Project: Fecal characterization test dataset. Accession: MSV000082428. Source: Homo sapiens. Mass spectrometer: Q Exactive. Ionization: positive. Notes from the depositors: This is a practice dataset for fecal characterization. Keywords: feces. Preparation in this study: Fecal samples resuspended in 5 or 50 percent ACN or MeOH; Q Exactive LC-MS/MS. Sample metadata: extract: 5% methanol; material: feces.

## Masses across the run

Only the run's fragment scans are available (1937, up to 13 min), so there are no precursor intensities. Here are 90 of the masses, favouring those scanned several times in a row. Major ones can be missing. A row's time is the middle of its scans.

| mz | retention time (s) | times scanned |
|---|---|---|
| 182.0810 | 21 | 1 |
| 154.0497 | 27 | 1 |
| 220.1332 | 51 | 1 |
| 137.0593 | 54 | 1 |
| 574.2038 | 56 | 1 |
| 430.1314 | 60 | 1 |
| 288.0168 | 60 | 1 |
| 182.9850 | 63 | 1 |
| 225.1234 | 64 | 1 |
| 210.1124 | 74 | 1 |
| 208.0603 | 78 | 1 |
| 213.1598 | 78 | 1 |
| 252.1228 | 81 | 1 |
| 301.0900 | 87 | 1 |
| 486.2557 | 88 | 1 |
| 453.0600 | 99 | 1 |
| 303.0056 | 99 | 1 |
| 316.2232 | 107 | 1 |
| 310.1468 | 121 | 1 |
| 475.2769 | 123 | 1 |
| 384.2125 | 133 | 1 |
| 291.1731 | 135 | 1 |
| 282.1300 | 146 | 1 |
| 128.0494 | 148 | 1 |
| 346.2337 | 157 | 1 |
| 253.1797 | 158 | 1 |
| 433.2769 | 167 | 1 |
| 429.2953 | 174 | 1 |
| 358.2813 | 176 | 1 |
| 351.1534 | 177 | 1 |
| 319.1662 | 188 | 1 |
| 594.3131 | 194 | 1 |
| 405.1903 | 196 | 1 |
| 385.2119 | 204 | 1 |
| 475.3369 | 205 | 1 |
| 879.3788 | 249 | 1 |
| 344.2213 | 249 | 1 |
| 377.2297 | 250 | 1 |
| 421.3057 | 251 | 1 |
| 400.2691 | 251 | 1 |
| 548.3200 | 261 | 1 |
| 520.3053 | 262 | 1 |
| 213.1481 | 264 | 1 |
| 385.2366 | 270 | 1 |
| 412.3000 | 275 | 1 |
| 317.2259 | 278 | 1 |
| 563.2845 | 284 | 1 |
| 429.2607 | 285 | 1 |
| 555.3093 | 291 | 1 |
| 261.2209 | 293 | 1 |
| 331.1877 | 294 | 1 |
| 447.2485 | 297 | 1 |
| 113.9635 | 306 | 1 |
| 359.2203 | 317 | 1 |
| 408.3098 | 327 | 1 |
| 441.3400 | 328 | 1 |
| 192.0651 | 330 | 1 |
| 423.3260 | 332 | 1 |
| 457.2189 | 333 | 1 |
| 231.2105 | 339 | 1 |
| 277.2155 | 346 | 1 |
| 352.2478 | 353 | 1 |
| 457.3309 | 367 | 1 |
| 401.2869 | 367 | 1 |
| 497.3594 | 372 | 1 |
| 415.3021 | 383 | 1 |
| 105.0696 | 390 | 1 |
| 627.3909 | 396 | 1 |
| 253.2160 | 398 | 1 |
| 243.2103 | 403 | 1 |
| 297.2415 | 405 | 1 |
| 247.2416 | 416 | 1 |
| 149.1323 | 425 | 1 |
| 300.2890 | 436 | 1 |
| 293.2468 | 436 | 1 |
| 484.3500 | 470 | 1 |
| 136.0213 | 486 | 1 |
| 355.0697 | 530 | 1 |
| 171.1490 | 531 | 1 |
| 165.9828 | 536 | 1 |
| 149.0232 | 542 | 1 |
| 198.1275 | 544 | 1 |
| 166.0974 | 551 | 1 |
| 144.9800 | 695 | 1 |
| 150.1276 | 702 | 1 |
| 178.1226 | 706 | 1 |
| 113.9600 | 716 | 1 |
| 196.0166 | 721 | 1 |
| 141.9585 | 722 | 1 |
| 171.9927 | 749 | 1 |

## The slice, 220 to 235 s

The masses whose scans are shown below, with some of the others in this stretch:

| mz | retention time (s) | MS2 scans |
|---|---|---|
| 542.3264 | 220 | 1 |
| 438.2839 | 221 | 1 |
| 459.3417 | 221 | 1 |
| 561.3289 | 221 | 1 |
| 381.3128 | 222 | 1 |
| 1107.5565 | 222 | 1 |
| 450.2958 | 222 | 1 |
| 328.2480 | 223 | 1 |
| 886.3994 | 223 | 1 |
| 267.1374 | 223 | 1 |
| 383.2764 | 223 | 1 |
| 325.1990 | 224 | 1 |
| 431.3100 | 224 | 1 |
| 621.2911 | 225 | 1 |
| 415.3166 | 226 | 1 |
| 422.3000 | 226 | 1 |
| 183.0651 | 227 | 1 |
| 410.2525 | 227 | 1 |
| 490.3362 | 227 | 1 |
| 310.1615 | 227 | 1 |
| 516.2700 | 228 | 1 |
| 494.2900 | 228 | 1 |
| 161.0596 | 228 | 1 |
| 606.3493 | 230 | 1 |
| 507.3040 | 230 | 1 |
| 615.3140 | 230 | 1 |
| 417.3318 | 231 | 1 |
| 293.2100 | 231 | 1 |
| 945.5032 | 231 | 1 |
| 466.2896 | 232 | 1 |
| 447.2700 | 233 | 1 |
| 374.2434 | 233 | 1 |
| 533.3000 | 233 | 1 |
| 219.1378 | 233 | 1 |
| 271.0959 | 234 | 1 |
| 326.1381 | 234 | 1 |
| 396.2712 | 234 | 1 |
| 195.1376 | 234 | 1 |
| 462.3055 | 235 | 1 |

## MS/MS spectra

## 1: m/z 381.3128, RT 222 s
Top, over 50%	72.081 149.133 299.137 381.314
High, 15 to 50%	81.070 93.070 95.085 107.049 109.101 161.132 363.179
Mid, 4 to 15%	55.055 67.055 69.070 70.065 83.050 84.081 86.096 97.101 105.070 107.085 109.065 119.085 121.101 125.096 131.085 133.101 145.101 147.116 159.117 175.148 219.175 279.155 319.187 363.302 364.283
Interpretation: Neutral losses: H2O to 363.302. By mass alone: 161.132 C12H17+, 159.117 C12H15+, 149.133 C11H17+, 147.116 C11H15+, 145.101 C11H13+, 133.101 C10H13+, 131.085 C10H11+, 125.096 C8H13O+, 121.101 C9H13+, 119.085 C9H11+, 109.101 C8H13+, 109.065 C7H9O+, 107.085 C8H11+, 107.049 C7H7O+, 105.070 C8H9+, 97.101 C7H13+, 95.085 C7H11+, 93.070 C7H9+, 86.096 C5H12N+, 84.081 C5H10N+, 83.050 C5H7O+, 81.070 C6H9+, 72.081 C4H10N+, 70.065 C4H8N+, 69.070 C5H9+, 67.055 C5H7+, 55.055 C4H7+. Commonly read as 86.096 (leucine or isoleucine immonium), 70.065 (proline immonium), though other structures fit. No confident formula. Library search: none.

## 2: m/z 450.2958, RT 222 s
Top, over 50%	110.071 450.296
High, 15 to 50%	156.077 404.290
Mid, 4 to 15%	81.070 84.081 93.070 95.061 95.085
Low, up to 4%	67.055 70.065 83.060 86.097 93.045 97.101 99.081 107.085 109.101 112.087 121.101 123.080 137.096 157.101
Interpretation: Likely formula C24H39N3O5 ([M+H]+, ion C24H40N3O5+). Likely class: Carboxylic acids and derivatives.
Annotated peaks:
  81.070 = C6H9+
  84.081 = C5H10N+
  93.070 = C7H9+
  95.061 = C5H7N2+
  95.085 = C7H11+
  110.071 = C5H8N3+
  156.077 = C6H10N3O2+
  404.290 = C23H38N3O3+ (loss of CH2O2)
  450.296 = C24H40N3O5+ (precursor)

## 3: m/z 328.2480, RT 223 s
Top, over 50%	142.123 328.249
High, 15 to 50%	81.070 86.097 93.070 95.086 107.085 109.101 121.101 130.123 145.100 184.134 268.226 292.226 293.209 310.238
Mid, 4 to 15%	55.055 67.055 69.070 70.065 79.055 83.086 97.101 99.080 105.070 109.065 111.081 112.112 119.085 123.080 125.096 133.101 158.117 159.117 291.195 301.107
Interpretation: Ion formula C18H34NO4+; adduct and structure open.
Annotated peaks:
  55.055 = C4H7+
  67.055 = C5H7+
  69.070 = C5H9+
  70.065 = C4H8N+
  79.055 = C6H7+
  81.070 = C6H9+
  83.086 = C6H11+
  86.097 = C5H12N+
  93.070 = C7H9+
  95.086 = C7H11+
  97.101 = C7H13+
  99.080 = C6H11O+
  105.070 = C8H9+
  107.085 = C8H11+
  109.065 = C7H9O+
  109.101 = C8H13+
  111.081 = C7H11O+
  112.112 = C7H14N+
  119.085 = C9H11+
  121.101 = C9H13+
  123.080 = C8H11O+
  125.096 = C8H13O+
  130.123 = C7H16NO+
  133.101 = C10H13+
  142.123 = C8H16NO+
  145.100 = C11H13+
  158.117 = C8H16NO2+
  159.117 = C12H15+
  184.134 = C10H18NO2+
  268.226 = C16H30NO2+ (loss of C2H4O2)
  292.226 = C18H30NO2+ (loss of 2 H2O)
  310.238 = C18H32NO3+ (loss of H2O)
  328.249 = C18H34NO4+ (precursor)

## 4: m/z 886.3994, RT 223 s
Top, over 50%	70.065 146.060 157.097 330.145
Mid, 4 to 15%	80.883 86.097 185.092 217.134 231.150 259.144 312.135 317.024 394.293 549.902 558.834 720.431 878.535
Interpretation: By mass alone: 157.097 C7H13N2O2+, 86.097 C5H12N+, 70.065 C4H8N+. Commonly read as 70.065 (proline immonium), though other structures fit. No confident formula. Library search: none.

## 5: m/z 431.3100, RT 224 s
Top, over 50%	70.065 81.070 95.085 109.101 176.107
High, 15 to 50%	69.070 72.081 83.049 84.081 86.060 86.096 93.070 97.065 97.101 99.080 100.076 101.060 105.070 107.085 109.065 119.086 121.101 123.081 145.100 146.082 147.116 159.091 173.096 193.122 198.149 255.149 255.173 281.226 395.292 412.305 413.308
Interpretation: By mass alone: 159.091 C10H11N2+, 147.116 C11H15+, 123.081 C8H11O+, 121.101 C9H13+, 119.086 C9H11+, 109.101 C8H13+, 109.065 C7H9O+, 107.085 C8H11+, 105.070 C8H9+, 101.060 C5H9O2+, 100.076 C5H10NO+, 99.080 C6H11O+, 97.101 C7H13+, 97.065 C6H9O+, 95.085 C7H11+, 93.070 C7H9+, 86.096 C5H12N+, 86.060 C4H8NO+, 84.081 C5H10N+, 83.049 C5H7O+, 81.070 C6H9+, 72.081 C4H10N+, 70.065 C4H8N+, 69.070 C5H9+. Commonly read as 159.091 (tryptophan immonium), 86.096 (leucine or isoleucine immonium), 84.081 (lysine or pipecolate immonium), though other structures fit. Tentative formulas, best first: C22H43N2O6+ 0.22. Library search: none.

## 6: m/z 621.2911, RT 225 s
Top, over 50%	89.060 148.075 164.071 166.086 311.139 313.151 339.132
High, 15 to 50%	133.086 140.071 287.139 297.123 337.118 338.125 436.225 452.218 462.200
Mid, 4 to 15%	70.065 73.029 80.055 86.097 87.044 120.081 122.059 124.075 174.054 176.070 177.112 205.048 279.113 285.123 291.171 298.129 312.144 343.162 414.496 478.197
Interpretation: Likely formula C33H40N4O8 ([M+H]+, ion C33H41N4O8+). Likely class: Tetrapyrroles and derivatives.
Annotated peaks:
  70.065 = C4H8N+
  73.029 = C3H5O2+
  86.097 = C5H12N+
  87.044 = C4H7O2+
  120.081 = C8H10N+
  122.059 = C7H8NO+
  124.075 = C7H10NO+
  140.071 = C7H10NO2+
  148.075 = C9H10NO+
  164.071 = C9H10NO2+
  166.086 = C9H12NO2+
  174.054 = C10H8NO2+
  176.070 = C10H10NO2+
  279.113 = C17H15N2O2+
  285.123 = C16H17N2O3+
  287.139 = C16H19N2O3+
  291.171 = C16H23N2O3+
  297.123 = C17H17N2O3+
  298.129 = C14H20NO6+
  311.139 = C18H19N2O3+
  313.151 = C13H21N4O5+
  337.118 = C19H17N2O4+
  338.125 = C19H18N2O4+•
  339.132 = C19H19N2O4+
  343.162 = C14H23N4O6+
  452.218 = C25H30N3O5+
  462.200 = C23H30N2O8+•
  478.197 = C26H28N3O6+

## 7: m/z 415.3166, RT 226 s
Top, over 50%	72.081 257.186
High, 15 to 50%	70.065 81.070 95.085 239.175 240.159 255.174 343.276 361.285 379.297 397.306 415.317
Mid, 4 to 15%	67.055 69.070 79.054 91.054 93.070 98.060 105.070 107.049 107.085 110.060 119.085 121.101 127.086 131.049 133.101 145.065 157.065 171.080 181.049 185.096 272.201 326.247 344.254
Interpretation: Likely formula C22H42N2O5 ([M+H]+, ion C22H43N2O5+).
Annotated peaks:
  67.055 = C5H7+
  69.070 = C5H9+
  70.065 = C4H8N+
  72.081 = C4H10N+
  79.054 = C6H7+
  81.070 = C6H9+
  91.054 = C7H7+
  93.070 = C7H9+
  95.085 = C7H11+
  98.060 = C5H8NO+
  105.070 = C8H9+
  107.049 = C7H7O+
  107.085 = C8H11+
  110.060 = C6H8NO+
  119.085 = C9H11+
  121.101 = C9H13+
  127.086 = C6H11N2O+
  131.049 = C9H7O+
  133.101 = C10H13+
  145.065 = C10H9O+
  157.065 = C11H9O+
  171.080 = C12H11O+
  181.049 = C9H9O4+
  185.096 = C13H13O+
  239.175 = C13H23N2O2+
  240.159 = C13H22NO3+
  257.186 = C13H25N2O3+
  326.247 = C22H32NO+
  361.285 = C22H37N2O2+ (loss of 3 H2O)
  379.297 = C22H39N2O3+ (loss of 2 H2O)
  397.306 = C22H41N2O4+ (loss of H2O)
  415.317 = C22H43N2O5+ (precursor)

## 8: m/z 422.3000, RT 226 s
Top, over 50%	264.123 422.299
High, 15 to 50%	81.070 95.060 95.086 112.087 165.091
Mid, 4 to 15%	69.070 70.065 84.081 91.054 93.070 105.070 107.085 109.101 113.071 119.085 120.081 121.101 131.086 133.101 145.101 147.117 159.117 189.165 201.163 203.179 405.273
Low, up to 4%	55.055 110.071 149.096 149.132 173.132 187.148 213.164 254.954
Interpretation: Formula only (level 4): C23H39N3O4, [M+H]+.
Annotated peaks:
  55.055 = C4H7+
  69.070 = C5H9+
  70.065 = C4H8N+
  81.070 = C6H9+
  84.081 = C5H10N+
  91.054 = C7H7+
  93.070 = C7H9+
  95.060 = C5H7N2+
  95.086 = C7H11+
  105.070 = C8H9+
  107.085 = C8H11+
  109.101 = C8H13+
  110.071 = C5H8N3+
  112.087 = C5H10N3+
  113.071 = C5H9N2O+
  119.085 = C9H11+
  120.081 = C8H10N+
  121.101 = C9H13+
  131.086 = C10H11+
  133.101 = C10H13+
  145.101 = C11H13+
  147.117 = C11H15+
  149.096 = C10H13O+
  149.132 = C11H17+
  159.117 = C12H15+
  165.091 = C10H13O2+
  173.132 = C13H17+
  187.148 = C14H19+
  201.163 = C15H21+
  203.179 = C15H23+
  213.164 = C16H21+
  264.123 = C14H18NO4+
  405.273 = C23H37N2O4+ (loss of NH3)
  422.299 = C23H40N3O4+ (precursor)

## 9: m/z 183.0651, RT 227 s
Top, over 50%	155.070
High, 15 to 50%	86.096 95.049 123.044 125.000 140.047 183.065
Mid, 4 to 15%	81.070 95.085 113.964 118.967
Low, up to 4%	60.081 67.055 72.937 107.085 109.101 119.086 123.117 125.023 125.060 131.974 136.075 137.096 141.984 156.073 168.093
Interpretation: Neutral losses: CO to 155.070, C2H4O2 to 123.044. By mass alone: 155.070 C8H11O3+, 123.044 C7H7O2+, 95.085 C7H11+, 95.049 C6H7O+, 81.070 C6H9+. No confident formula. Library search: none.

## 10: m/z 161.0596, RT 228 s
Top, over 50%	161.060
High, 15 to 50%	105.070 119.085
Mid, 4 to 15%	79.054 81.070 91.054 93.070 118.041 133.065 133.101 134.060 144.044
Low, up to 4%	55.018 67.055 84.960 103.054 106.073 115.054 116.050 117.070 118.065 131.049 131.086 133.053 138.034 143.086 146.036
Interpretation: Ion formula C10H9O2+; adduct and structure open.
Possible structures (probability):
  2-Methoxycinnamic acid, COc1ccccc1C=CC(=O)O as [M+H-H2O]+ (0.35)
  6-Methylcoumarin, Cc1ccc2oc(=O)ccc2c1 as [M+H]+ (0.03)
  none of these (0.62)
Annotated peaks:
  79.054 = C6H7+ (loss of C4H2O2)
  91.054 = C7H7+ (loss of C3H2O2)
  103.054 = C8H7+ (loss of C2H2O2)
  105.070 = C8H9+ (loss of C2O2)
  115.054 = C9H7+ (loss of CH2O2)
  117.070 = C9H9+ (loss of CO2)
  118.041 = C8H6O+•
  131.049 = C9H7O+ (loss of CH2O)
  133.065 = C9H9O+ (loss of CO)
  146.036 = C9H6O2+•
  161.060 = C10H9O2+ (precursor)

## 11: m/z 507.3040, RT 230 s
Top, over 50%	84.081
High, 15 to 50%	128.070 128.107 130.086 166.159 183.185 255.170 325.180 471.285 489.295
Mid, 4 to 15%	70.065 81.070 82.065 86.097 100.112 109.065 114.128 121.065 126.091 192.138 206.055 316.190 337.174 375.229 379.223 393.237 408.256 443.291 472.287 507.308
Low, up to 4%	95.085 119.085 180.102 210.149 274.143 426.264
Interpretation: Neutral losses: H2O to 489.295. By mass alone: 166.159 C11H20N+, 130.086 C6H12NO2+, 128.107 C7H14NO+, 128.070 C6H10NO2+, 121.065 C8H9O+, 100.112 C6H14N+, 86.097 C5H12N+, 84.081 C5H10N+, 82.065 C5H8N+, 81.070 C6H9+. Commonly read as 84.081 (lysine or pipecolate immonium), though other structures fit. No confident formula. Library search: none.

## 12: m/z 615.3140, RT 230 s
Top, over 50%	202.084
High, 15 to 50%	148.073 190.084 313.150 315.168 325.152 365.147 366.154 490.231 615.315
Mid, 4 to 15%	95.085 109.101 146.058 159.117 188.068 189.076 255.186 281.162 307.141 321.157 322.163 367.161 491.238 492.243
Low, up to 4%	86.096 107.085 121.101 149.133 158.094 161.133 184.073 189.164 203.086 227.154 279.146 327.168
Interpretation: [M+Na]+ of C33H44N4O6; best candidate, uncertain: Urobilinogen, CCC1=C(C)C(Cc2[nH]c(Cc3[nH]c(CC4NC(=O)C(C)=C4CC)c(C)c3CCC(=O)O)c(CCC(=O)O)c2C)NC1=O. Likely class: Tetrapyrroles and derivatives.
Possible structures for C33H44N4O6 [M+Na]+ (probability):
  Urobilinogen, CCC1=C(C)C(Cc2[nH]c(Cc3[nH]c(CC4NC(=O)C(C)=C4CC)c(C)c3CCC(=O)O)c(CCC(=O)O)c2C)NC1=O (0.62)
  CCC1=C(C)C(Cc2[nH]c(Cc3[nH]c(CC4NC(=O)C(CC)=C4C)c(C)c3CCC(=O)O)c(CCC(=O)O)c2C)NC1=O (0.04)
  none of these (0.34)
Annotated peaks:
  95.085 = C7H11+
  109.101 = C8H13+
  146.058 = C7H9NNaO+
  148.073 = C7H11NNaO+
  159.117 = C12H15+
  188.068 = C9H11NNaO2+
  190.084 = C9H13NNaO2+
  202.084 = C10H13NNaO2+
  255.186 = C17H23N2+
  281.162 = C16H22N2NaO+
  313.150 = C13H21N4O5+
  315.168 = C16H24N2NaO3+
  321.157 = C18H22N2NaO2+
  322.163 = C15H25NNaO5+
  365.147 = C19H22N2NaO4+
  367.161 = C16H23N4O6+
  490.231 = C26H33N3NaO5+
  491.238 = C26H34N3NaO5+•
  615.315 = C33H44N4NaO6+ (precursor)

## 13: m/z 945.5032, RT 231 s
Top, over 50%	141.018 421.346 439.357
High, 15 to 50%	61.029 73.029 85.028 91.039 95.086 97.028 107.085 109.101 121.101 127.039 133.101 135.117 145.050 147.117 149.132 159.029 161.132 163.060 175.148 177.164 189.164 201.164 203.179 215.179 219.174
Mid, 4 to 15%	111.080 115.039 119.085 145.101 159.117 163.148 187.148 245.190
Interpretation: Likely formula C47H76O19 ([M+H]+, ion C47H77O19+).
Possible structures for C47H76O19 [M+H]+ (probability):
  Kudzusaponin SA2, CC1(C)CC2C3=CCC4C5(C)CCC(OC6OC(C(=O)O)C(O)C(O)C6OC6OC(CO)C(O)C(O)C6O)C(C)(CO)C5CCC4(C)C3(C)CCC2(C)C(OC2OCC(O)C(O)C2O)C1O (0.15)
  none of these (0.85)
Annotated peaks:
  61.029 = C2H5O2+
  73.029 = C3H5O2+
  85.028 = C4H5O2+
  91.039 = C3H7O3+
  95.086 = C7H11+
  97.028 = C5H5O2+
  107.085 = C8H11+
  109.101 = C8H13+
  111.080 = C7H11O+
  115.039 = C5H7O3+
  119.085 = C9H11+
  121.101 = C9H13+
  127.039 = C6H7O3+
  133.101 = C10H13+
  135.117 = C10H15+
  141.018 = C6H5O4+
  145.050 = C6H9O4+
  145.101 = C11H13+
  147.117 = C11H15+
  149.132 = C11H17+
  159.029 = C6H7O5+
  159.117 = C12H15+
  161.132 = C12H17+
  163.060 = C6H11O5+
  163.148 = C12H19+
  175.148 = C13H19+
  177.164 = C13H21+
  187.148 = C14H19+
  189.164 = C14H21+
  201.164 = C15H21+
  203.179 = C15H23+
  215.179 = C16H23+
  219.174 = C15H23O+
  245.190 = C17H25O+
  421.346 = C30H45O+
  439.357 = C30H47O2+

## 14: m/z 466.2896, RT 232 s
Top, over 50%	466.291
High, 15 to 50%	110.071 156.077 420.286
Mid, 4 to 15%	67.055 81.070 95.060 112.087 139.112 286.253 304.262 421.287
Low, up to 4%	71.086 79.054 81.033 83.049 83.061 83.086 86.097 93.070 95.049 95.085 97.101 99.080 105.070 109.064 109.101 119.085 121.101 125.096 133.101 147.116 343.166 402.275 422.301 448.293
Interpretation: Best ion formula, uncertain: C24H40N3O6+.
Annotated peaks:
  67.055 = C5H7+
  71.086 = C5H11+
  79.054 = C6H7+
  81.033 = C5H5O+
  81.070 = C6H9+
  83.049 = C5H7O+
  83.086 = C6H11+
  93.070 = C7H9+
  95.049 = C6H7O+
  95.060 = C5H7N2+
  95.085 = C7H11+
  97.101 = C7H13+
  99.080 = C6H11O+
  105.070 = C8H9+
  109.064 = C7H9O+
  109.101 = C8H13+
  110.071 = C5H8N3+
  112.087 = C5H10N3+
  119.085 = C9H11+
  121.101 = C9H13+
  125.096 = C8H13O+
  133.101 = C10H13+
  139.112 = C9H15O+
  156.077 = C6H10N3O2+
  286.253 = C20H32N+
  304.262 = C20H34NO+
  402.275 = C23H36N3O3+ (loss of CH2O2 + H2O)
  420.286 = C23H38N3O4+ (loss of CH2O2)
  466.291 = C24H40N3O6+ (precursor)

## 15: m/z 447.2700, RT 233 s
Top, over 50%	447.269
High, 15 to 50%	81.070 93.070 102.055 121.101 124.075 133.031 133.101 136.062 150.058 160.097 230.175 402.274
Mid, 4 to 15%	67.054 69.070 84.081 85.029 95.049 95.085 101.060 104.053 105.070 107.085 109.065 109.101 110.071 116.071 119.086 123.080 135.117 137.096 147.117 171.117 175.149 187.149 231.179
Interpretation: By mass alone: 171.117 C13H15+, 160.097 C7H14NO3+, 147.117 C11H15+, 137.096 C9H13O+, 135.117 C10H15+, 133.101 C10H13+, 124.075 C7H10NO+, 121.101 C9H13+, 119.086 C9H11+, 116.071 C5H10NO2+, 110.071 C5H8N3+, 109.101 C8H13+, 109.065 C7H9O+, 107.085 C8H11+, 105.070 C8H9+, 102.055 C4H8NO2+, 101.060 C5H9O2+, 95.085 C7H11+, 95.049 C6H7O+, 93.070 C7H9+, 85.029 C4H5O2+, 84.081 C5H10N+, 81.070 C6H9+, 69.070 C5H9+, 67.054 C5H7+. Commonly read as 110.071 (histidine immonium), though other structures fit. No confident formula. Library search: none.

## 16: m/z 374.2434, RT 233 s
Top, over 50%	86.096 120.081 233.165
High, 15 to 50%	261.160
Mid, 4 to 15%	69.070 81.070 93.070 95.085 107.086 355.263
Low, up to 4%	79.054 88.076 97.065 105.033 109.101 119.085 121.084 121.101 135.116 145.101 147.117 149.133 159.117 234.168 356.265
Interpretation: Level 3: related to the [M+H]+ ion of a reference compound, O=C(NC1CCCCC1)NC(Cc1ccccc1)C(=O)N1CCCCC1, with +O (+15.9949 Da). (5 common, 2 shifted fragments) Formula C21H31N3O3, [M+H]+. The scaffold is a hypothesis.
Annotated peaks:
  69.070 = C5H9+
  86.096 = C5H12N+
  93.070 = C7H9+
  120.081 = C8H10N+
  233.165 = C14H21N2O+
  261.160 = C15H21N2O2+

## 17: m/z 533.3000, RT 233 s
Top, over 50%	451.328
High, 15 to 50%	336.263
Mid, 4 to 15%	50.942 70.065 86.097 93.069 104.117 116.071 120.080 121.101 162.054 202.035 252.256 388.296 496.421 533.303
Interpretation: By mass alone: 121.101 C9H13+, 120.080 C8H10N+, 116.071 C5H10NO2+, 93.069 C7H9+, 86.097 C5H12N+, 70.065 C4H8N+. No confident formula. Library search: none.

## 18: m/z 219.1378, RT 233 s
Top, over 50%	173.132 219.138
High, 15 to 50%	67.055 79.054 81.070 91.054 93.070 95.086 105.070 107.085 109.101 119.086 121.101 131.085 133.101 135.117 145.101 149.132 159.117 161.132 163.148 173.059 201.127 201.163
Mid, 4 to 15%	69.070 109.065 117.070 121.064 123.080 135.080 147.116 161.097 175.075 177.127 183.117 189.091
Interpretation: Ion formula C14H19O2+; adduct and structure open.
Annotated peaks:
  67.055 = C5H7+
  69.070 = C5H9+
  79.054 = C6H7+
  81.070 = C6H9+
  91.054 = C7H7+
  93.070 = C7H9+
  95.086 = C7H11+
  105.070 = C8H9+
  107.085 = C8H11+
  109.065 = C7H9O+
  109.101 = C8H13+
  117.070 = C9H9+
  119.086 = C9H11+
  121.064 = C8H9O+ (loss of C6H10O)
  121.101 = C9H13+ (loss of C5H6O2)
  123.080 = C8H11O+ (loss of C6H8O)
  131.085 = C10H11+ (loss of C4H8O2)
  133.101 = C10H13+ (loss of C4H6O2)
  135.080 = C9H11O+ (loss of C5H8O)
  135.117 = C10H15+ (loss of C4H4O2)
  145.101 = C11H13+ (loss of C3H6O2)
  147.116 = C11H15+ (loss of C3H4O2)
  149.132 = C11H17+ (loss of C3H2O2)
  159.117 = C12H15+ (loss of C2H4O2)
  161.097 = C11H13O+ (loss of C3H6O)
  161.132 = C12H17+ (loss of C2H2O2)
  163.148 = C12H19+ (loss of C2O2)
  173.132 = C13H17+ (loss of CH2O2)
  175.075 = C11H11O2+ (loss of C3H8)
  177.127 = C12H17O+ (loss of C2H2O)
  183.117 = C14H15+ (loss of 2 H2O)
  189.091 = C12H13O2+ (loss of C2H6)
  201.127 = C14H17O+ (loss of H2O)
  219.138 = C14H19O2+ (precursor)

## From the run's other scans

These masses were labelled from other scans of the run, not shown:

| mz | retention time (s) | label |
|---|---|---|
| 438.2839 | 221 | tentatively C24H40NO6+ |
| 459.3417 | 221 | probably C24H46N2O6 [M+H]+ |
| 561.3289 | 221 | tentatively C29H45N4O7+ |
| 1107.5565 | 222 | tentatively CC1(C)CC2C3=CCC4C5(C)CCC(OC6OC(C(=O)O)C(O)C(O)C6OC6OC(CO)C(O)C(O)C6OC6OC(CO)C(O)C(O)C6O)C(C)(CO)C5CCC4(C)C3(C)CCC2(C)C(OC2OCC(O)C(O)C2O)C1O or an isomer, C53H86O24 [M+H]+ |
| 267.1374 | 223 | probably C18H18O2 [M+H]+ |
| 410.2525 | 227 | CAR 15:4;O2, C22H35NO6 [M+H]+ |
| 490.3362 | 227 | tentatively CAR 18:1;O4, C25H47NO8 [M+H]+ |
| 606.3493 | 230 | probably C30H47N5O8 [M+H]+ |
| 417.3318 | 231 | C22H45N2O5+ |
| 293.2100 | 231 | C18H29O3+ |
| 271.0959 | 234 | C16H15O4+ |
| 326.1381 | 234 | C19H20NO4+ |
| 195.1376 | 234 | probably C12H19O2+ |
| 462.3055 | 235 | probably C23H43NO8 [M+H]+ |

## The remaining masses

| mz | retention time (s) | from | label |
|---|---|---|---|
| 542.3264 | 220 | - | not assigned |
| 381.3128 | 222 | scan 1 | not assigned |
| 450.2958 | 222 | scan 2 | probably C24H39N3O5 [M+H]+ |
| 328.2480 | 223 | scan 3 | C18H34NO4+ |
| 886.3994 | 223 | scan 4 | not assigned |
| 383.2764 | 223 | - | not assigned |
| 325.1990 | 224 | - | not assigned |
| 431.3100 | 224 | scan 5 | not assigned |
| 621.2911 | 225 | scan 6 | probably C33H40N4O8 [M+H]+ |
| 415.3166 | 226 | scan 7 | probably C22H42N2O5 [M+H]+ |
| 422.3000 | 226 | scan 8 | probably C23H39N3O4 [M+H]+ |
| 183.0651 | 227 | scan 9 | not assigned |
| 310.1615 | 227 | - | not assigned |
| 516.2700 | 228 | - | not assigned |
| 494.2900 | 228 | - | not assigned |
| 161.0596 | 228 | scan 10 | C10H9O2+ |
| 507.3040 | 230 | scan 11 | not assigned |
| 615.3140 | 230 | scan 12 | tentatively Urobilinogen, C33H44N4O6 [M+Na]+ |
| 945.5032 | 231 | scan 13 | probably C47H76O19 [M+H]+ |
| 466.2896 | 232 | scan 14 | tentatively C24H40N3O6+ |
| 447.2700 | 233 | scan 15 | not assigned |
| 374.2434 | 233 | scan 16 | probably C21H31N3O3 [M+H]+ |
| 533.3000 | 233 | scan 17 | not assigned |
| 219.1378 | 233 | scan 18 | C14H19O2+ |
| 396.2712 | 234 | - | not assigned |